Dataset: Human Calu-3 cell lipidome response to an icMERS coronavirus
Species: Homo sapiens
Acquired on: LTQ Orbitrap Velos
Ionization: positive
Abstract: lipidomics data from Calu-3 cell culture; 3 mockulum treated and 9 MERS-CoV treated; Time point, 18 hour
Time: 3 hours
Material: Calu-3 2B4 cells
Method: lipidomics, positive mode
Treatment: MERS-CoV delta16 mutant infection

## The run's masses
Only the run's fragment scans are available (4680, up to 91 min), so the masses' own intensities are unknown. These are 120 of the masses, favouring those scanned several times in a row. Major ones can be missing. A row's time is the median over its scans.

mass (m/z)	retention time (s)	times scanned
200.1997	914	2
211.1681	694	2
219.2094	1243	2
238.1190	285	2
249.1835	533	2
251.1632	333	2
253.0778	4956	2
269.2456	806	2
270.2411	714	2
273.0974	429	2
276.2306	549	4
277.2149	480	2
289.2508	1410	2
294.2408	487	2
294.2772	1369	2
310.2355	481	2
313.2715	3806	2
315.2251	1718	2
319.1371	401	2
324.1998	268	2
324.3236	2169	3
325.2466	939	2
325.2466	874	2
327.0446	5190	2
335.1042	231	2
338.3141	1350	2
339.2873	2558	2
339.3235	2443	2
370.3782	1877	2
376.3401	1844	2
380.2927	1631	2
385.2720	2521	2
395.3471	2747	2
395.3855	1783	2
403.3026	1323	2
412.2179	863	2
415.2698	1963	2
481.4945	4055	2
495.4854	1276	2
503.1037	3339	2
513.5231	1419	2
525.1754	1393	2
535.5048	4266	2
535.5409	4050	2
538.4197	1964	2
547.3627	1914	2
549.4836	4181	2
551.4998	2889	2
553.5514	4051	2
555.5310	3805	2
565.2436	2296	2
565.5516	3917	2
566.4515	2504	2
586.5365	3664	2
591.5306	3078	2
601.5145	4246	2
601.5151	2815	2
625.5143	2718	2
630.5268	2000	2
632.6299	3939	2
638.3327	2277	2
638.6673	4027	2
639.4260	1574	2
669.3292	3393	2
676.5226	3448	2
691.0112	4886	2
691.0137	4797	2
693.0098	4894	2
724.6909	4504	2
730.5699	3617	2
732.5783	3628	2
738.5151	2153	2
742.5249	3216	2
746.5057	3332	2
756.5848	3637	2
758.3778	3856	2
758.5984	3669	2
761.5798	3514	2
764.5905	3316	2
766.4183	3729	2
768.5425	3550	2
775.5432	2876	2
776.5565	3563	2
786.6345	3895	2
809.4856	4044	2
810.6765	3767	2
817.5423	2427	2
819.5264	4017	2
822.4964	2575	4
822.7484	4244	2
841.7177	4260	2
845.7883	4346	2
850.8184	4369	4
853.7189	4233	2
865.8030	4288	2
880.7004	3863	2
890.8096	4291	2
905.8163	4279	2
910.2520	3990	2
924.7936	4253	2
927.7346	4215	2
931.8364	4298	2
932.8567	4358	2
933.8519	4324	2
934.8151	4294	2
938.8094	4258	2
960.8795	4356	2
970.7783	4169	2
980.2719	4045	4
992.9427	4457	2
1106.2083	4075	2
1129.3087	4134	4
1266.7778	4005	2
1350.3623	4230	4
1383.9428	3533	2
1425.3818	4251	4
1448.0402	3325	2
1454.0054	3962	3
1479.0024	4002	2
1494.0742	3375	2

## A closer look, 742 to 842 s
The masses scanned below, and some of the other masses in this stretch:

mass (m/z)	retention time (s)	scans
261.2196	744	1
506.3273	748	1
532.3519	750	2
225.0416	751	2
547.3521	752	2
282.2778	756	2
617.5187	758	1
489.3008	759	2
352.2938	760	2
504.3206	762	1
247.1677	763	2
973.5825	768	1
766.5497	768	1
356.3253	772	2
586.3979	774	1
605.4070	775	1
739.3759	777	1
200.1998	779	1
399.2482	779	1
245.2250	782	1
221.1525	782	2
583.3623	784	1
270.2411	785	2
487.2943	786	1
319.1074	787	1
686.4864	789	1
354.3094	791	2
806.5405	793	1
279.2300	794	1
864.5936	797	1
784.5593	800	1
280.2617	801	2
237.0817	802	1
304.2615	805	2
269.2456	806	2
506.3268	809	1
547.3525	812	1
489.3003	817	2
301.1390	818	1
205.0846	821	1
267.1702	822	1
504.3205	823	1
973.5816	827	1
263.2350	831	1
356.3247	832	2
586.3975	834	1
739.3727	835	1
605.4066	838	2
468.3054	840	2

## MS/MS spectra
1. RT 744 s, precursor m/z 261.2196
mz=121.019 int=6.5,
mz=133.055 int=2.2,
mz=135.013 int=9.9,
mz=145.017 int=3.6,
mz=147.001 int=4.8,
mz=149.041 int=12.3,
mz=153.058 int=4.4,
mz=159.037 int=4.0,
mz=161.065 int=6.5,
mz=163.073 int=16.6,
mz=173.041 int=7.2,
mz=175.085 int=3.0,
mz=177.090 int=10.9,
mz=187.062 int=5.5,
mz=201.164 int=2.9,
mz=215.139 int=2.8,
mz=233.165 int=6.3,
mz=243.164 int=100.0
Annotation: Ion formula C18H29O+; adduct and structure open. A better scan would help confirm this. Much of the strong signal is not assigned to this ion.

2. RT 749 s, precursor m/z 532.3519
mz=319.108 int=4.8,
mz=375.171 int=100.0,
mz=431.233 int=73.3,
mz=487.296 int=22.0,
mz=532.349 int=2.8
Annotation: Formula candidates: C31H51NO4P+ 0.80. Top candidate: [M+H]+ of C31H50NO4P. Losses from the precursor: C2H7N to 487.296.

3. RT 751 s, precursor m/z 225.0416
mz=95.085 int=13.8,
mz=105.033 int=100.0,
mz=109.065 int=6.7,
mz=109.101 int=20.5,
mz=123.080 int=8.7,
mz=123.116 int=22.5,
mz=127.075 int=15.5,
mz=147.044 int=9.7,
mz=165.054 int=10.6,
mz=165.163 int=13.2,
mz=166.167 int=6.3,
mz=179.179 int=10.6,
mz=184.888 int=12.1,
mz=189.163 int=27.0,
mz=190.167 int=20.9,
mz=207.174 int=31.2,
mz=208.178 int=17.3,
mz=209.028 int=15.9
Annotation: Low-mass fragments fit 109.065 C7H9O+.

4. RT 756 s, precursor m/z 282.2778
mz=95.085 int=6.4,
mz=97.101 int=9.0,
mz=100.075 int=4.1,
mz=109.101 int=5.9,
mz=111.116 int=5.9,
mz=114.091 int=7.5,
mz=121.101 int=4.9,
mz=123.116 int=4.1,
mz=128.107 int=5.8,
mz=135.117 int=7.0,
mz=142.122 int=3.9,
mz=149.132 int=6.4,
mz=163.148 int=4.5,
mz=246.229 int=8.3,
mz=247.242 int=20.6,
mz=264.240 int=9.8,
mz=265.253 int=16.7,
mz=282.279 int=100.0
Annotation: Tentatively the lipid FA 18:1 amide (C18H35NO, [M+H]+). Estimated probability 0.60.

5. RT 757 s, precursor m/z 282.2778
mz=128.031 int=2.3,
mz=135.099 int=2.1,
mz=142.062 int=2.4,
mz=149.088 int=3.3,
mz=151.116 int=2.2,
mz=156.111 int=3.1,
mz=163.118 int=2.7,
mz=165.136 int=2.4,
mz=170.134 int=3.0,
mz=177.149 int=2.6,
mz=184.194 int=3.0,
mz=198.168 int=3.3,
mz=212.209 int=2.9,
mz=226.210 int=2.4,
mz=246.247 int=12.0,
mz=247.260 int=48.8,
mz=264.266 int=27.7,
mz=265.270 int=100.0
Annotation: Tentative composition C18H36NO+. Much of the strong signal is not assigned to this ion.

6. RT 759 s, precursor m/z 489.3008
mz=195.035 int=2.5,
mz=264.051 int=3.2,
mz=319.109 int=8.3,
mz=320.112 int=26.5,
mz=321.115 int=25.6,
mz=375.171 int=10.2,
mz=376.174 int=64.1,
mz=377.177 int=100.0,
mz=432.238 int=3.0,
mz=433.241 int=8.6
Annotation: Tentative composition C29H44O4P+. What was isolated is the M+2 isotope of that ion.

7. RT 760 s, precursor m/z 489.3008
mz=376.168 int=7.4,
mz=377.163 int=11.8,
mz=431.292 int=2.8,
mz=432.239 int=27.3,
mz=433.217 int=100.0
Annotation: Tentative composition C29H44O4P+. What was isolated is the M+2 isotope of that ion.

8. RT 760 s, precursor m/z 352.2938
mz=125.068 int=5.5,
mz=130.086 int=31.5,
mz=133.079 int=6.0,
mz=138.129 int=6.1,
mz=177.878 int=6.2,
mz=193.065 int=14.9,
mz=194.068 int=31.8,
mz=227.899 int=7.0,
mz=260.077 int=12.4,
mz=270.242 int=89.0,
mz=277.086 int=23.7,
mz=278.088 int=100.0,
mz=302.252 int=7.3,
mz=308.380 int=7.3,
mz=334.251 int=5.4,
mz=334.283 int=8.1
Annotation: Tentative composition C20H38N3O2+. A better scan would help confirm this.

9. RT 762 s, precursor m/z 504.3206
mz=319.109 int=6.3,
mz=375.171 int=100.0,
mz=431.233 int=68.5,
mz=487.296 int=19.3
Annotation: Tentative composition C29H47NO4P+. Estimated probability 0.59.
Candidates for C29H43O4P [M+NH4]+, with the chance of each: CC(C)(C)c1cc2c(c(C(C)(C)C)c1)OP(=O)(O)Oc1c(cc(C(C)(C)C)cc1C(C)(C)C)C2 0.47 | other 0.53

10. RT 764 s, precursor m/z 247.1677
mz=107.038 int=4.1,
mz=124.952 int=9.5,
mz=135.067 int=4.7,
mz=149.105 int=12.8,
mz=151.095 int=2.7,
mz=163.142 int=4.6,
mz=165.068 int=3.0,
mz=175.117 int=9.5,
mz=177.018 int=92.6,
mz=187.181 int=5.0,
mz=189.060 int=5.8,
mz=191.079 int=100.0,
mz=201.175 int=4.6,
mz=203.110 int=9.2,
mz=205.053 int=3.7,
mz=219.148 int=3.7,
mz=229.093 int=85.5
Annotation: Ion formula C16H23O2+; adduct and structure open. A better scan would help confirm this. Much of the strong signal is not assigned to this ion.

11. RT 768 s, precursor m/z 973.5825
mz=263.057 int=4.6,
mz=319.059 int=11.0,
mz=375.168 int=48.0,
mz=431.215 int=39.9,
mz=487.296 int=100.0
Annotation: C58H87O8P2+; most likely C29H43O4P as [2M+H]+. No structure assigned. This ion alone may not settle the call. Estimated probability 0.78.

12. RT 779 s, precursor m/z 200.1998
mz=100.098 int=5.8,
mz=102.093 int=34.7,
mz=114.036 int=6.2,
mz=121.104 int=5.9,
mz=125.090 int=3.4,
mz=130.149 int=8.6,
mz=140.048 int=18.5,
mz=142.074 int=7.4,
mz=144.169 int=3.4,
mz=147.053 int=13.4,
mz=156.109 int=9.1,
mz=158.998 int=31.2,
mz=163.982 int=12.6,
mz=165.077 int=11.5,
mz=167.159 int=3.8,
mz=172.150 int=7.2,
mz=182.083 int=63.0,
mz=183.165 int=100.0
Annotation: Tentative composition C12H26NO+. Much of the strong signal is not assigned to this ion.

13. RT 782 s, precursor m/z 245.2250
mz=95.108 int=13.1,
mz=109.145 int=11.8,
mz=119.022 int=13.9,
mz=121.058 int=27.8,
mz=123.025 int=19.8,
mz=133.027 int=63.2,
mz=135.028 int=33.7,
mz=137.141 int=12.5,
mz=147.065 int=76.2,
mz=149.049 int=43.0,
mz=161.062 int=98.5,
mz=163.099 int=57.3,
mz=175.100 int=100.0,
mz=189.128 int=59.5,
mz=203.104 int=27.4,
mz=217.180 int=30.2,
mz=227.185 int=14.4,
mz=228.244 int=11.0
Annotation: Ion formula C18H29+; adduct and structure open. A better scan would help confirm this. Much of the strong signal is not assigned to this ion.

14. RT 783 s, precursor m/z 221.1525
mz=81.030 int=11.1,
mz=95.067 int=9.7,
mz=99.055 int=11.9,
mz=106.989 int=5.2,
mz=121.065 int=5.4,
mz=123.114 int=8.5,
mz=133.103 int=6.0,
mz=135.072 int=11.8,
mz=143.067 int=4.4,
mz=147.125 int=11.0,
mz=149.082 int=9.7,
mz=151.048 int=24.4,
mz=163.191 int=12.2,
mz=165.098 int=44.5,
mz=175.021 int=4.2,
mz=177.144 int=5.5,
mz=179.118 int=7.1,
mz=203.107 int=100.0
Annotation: Ion formula C14H21O2+; adduct and structure open. A better scan would help confirm this. Much of the strong signal is not assigned to this ion.

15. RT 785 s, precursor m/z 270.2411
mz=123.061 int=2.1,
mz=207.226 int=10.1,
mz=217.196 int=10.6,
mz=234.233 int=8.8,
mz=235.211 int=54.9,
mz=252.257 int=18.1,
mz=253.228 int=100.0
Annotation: Ion formula C16H32NO2+; adduct and structure open. A better scan would help confirm this. Much of the strong signal is not assigned to this ion.

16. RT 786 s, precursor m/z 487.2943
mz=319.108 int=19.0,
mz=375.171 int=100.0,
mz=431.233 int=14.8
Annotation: Tentatively CC(C)(C)c1cc2c(c(C(C)(C)C)c1)OP(=O)(O)Oc1c(cc(C(C)(C)C)cc1C(C)(C)C)C2 (C29H43O4P, [M+H]+). Estimated probability 0.54.
Candidates for C29H43O4P [M+H]+, with the chance of each: CC(C)(C)c1cc2c(c(C(C)(C)C)c1)OP(=O)(O)Oc1c(cc(C(C)(C)C)cc1C(C)(C)C)C2 0.54 | CC(C)(C)c1ccc2c(C(C)(C)C)c1Cc1c(C(C)(C)C)ccc(c1C(C)(C)C)OP(=O)(O)O2 0.04 | COP1(=O)Oc2c(cc(C(C)(C)C)cc2C(C)(C)C)-c2cc(C(C)(C)C)cc(C(C)(C)C)c2O1 0.04 | CC(C)(C)c1cc2c(c(C(C)(C)C)c1)Cc1c(cc(C(C)(C)C)cc1C(C)(C)C)OP(=O)(O)O2 0.04 | other 0.34

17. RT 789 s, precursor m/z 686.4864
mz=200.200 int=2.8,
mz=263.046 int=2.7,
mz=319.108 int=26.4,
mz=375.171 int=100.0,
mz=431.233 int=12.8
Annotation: Formula candidates: C41H69NO5P+ 0.35.

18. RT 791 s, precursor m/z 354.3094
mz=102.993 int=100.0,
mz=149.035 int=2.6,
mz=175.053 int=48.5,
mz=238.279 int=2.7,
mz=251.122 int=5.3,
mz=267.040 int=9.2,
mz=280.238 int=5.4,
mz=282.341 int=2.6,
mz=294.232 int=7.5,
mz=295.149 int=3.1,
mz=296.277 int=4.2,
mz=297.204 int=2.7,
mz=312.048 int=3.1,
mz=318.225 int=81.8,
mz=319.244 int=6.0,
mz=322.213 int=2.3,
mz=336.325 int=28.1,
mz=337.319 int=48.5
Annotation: Likely siloxane background ion. A better scan would help confirm this. Estimated probability 0.93.

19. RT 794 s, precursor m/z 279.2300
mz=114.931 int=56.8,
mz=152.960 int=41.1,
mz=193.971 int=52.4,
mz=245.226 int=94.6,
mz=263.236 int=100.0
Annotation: Ion formula C18H31O2+; adduct and structure open.

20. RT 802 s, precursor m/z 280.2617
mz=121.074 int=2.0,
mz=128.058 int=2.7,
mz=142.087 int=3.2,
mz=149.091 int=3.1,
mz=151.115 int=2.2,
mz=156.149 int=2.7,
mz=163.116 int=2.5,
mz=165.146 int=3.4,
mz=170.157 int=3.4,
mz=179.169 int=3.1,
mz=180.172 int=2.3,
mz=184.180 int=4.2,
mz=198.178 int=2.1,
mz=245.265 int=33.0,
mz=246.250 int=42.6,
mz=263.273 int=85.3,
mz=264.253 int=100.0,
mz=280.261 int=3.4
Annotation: Tentative composition C18H34NO+. A better scan would help confirm this. Much of the strong signal is not assigned to this ion.

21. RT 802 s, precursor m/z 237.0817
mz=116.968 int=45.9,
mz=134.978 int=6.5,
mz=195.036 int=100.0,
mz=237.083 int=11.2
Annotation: Likely inorganic or metal-containing ion. Estimated probability 0.93.

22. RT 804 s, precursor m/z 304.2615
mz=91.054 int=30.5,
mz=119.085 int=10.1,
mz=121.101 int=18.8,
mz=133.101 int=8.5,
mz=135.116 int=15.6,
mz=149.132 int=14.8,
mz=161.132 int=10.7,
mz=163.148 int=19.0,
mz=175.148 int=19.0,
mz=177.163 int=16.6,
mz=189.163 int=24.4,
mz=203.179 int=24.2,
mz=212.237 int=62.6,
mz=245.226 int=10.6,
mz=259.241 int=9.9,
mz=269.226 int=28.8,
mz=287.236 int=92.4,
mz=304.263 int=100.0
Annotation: C20H34NO+; most likely C20H33NO as [M+H]+. No structure assigned. Estimated probability 0.96.

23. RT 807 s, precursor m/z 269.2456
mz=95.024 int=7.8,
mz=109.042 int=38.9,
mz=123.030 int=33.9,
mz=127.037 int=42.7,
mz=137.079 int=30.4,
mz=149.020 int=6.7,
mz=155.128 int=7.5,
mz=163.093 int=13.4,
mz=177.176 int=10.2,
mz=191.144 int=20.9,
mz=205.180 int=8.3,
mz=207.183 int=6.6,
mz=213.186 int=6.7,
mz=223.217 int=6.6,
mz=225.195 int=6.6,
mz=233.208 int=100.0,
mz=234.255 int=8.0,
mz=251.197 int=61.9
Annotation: Tentative composition C17H33O2+. Much of the strong signal is not assigned to this ion.

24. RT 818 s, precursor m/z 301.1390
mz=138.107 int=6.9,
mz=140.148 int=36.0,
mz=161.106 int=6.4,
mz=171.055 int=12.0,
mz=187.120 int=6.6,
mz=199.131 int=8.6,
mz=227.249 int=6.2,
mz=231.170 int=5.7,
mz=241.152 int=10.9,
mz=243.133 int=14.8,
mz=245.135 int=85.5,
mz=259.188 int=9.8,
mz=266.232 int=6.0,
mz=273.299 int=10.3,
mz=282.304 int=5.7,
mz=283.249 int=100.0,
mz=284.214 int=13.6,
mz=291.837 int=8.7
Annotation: Ion formula C16H22NaO4+; adduct and structure open. A better scan would help confirm this. Much of the strong signal is not assigned to this ion.

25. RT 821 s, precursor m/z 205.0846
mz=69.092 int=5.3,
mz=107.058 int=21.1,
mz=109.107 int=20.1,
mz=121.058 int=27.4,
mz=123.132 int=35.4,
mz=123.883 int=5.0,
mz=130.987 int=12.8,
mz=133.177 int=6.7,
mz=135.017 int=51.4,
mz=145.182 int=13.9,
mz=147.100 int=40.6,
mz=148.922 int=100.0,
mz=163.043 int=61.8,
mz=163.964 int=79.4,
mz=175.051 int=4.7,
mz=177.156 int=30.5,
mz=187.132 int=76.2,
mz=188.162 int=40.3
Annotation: Ion formula C12H13O3+; adduct and structure open. A better scan would help confirm this. Much of the strong signal is not assigned to this ion.

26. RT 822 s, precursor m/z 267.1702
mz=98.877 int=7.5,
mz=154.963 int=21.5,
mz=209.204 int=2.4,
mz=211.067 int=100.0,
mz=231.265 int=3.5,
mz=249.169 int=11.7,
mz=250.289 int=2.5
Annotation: Tentative composition C12H28O4P+. A better scan would help confirm this. Much of the strong signal is not assigned to this ion.

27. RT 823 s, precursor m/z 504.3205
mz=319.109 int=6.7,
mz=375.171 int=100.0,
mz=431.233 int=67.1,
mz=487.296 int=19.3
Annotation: Tentative composition C29H47NO4P+. Estimated probability 0.59.
Candidates for C29H43O4P [M+NH4]+, with the chance of each: CC(C)(C)c1cc2c(c(C(C)(C)C)c1)OP(=O)(O)Oc1c(cc(C(C)(C)C)cc1C(C)(C)C)C2 0.47 | other 0.53

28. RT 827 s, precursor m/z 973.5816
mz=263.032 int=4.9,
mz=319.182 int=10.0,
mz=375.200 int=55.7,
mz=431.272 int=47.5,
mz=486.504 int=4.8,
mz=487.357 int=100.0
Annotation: Tentative composition C58H87O8P2+. A better scan would help confirm this. Estimated probability 0.82.

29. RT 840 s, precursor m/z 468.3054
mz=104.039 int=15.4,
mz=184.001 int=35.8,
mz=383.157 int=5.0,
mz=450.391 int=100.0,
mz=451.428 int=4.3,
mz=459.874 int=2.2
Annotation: Ion formula C22H47NO7P+; adduct and structure open. A better scan would help confirm this. Much of the strong signal is not assigned to this ion.

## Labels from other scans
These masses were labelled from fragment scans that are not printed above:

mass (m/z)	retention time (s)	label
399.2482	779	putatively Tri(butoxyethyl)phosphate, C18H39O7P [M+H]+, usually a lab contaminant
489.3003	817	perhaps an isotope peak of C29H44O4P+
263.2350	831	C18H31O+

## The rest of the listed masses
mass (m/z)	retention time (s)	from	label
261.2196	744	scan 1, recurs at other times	probably C18H29O+ (the spectrum may be mixed) (perhaps background, or a peak's tail)
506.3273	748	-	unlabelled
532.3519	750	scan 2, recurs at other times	unlabelled (perhaps background, or a peak's tail)
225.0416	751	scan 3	unlabelled
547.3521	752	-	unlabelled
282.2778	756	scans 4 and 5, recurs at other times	tentatively FA 18:1 amide, C18H35NO [M+H]+, usually a lab contaminant (perhaps background, or a peak's tail)
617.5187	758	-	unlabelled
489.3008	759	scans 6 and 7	perhaps an isotope peak of C29H44O4P+
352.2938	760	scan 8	tentatively C20H38N3O2+
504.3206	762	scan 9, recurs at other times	tentatively C29H47NO4P+ (perhaps background, or a peak's tail)
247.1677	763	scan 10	probably C16H23O2+ (the spectrum may be mixed)
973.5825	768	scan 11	probably C29H43O4P [2M+H]+
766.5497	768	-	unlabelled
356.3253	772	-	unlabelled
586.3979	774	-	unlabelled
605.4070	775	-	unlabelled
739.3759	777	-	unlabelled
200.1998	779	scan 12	tentatively C12H26NO+ (the spectrum may be mixed)
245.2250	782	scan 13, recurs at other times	probably C18H29+ (the spectrum may be mixed) (perhaps background, or a peak's tail)
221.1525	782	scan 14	probably C14H21O2+ (the spectrum may be mixed)
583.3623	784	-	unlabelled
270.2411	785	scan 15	probably C16H32NO2+ (the spectrum may be mixed)
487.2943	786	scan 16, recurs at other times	tentatively CC(C)(C)c1cc2c(c(C(C)(C)C)c1)OP(=O)(O)Oc1c(cc(C(C)(C)C)cc1C(C)(C)C)C2, C29H43O4P [M+H]+, usually a lab contaminant (perhaps background, or a peak's tail)
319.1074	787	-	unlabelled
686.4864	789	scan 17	unlabelled
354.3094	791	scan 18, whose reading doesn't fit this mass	unlabelled
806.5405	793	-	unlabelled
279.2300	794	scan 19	probably C18H31O2+
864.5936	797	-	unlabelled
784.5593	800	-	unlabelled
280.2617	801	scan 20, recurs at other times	tentatively C18H34NO+ (the spectrum may be mixed) (perhaps background, or a peak's tail)
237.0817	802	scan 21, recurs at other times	probably an inorganic or metal-containing ion (perhaps background, or a peak's tail)
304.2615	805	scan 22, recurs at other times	probably C20H33NO [M+H]+ (perhaps background, or a peak's tail)
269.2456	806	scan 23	tentatively C17H33O2+ (the spectrum may be mixed)
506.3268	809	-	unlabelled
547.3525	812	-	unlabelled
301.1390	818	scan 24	probably C16H22NaO4+ (the spectrum may be mixed)
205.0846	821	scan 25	probably C12H13O3+ (the spectrum may be mixed)
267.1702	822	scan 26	tentatively C12H28O4P+ (the spectrum may be mixed)
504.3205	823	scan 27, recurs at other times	tentatively C29H47NO4P+ (perhaps background, or a peak's tail)
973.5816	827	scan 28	tentatively C58H87O8P2+
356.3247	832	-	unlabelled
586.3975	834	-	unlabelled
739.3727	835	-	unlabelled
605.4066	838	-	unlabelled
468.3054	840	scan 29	probably C22H47NO7P+ (the spectrum may be mixed)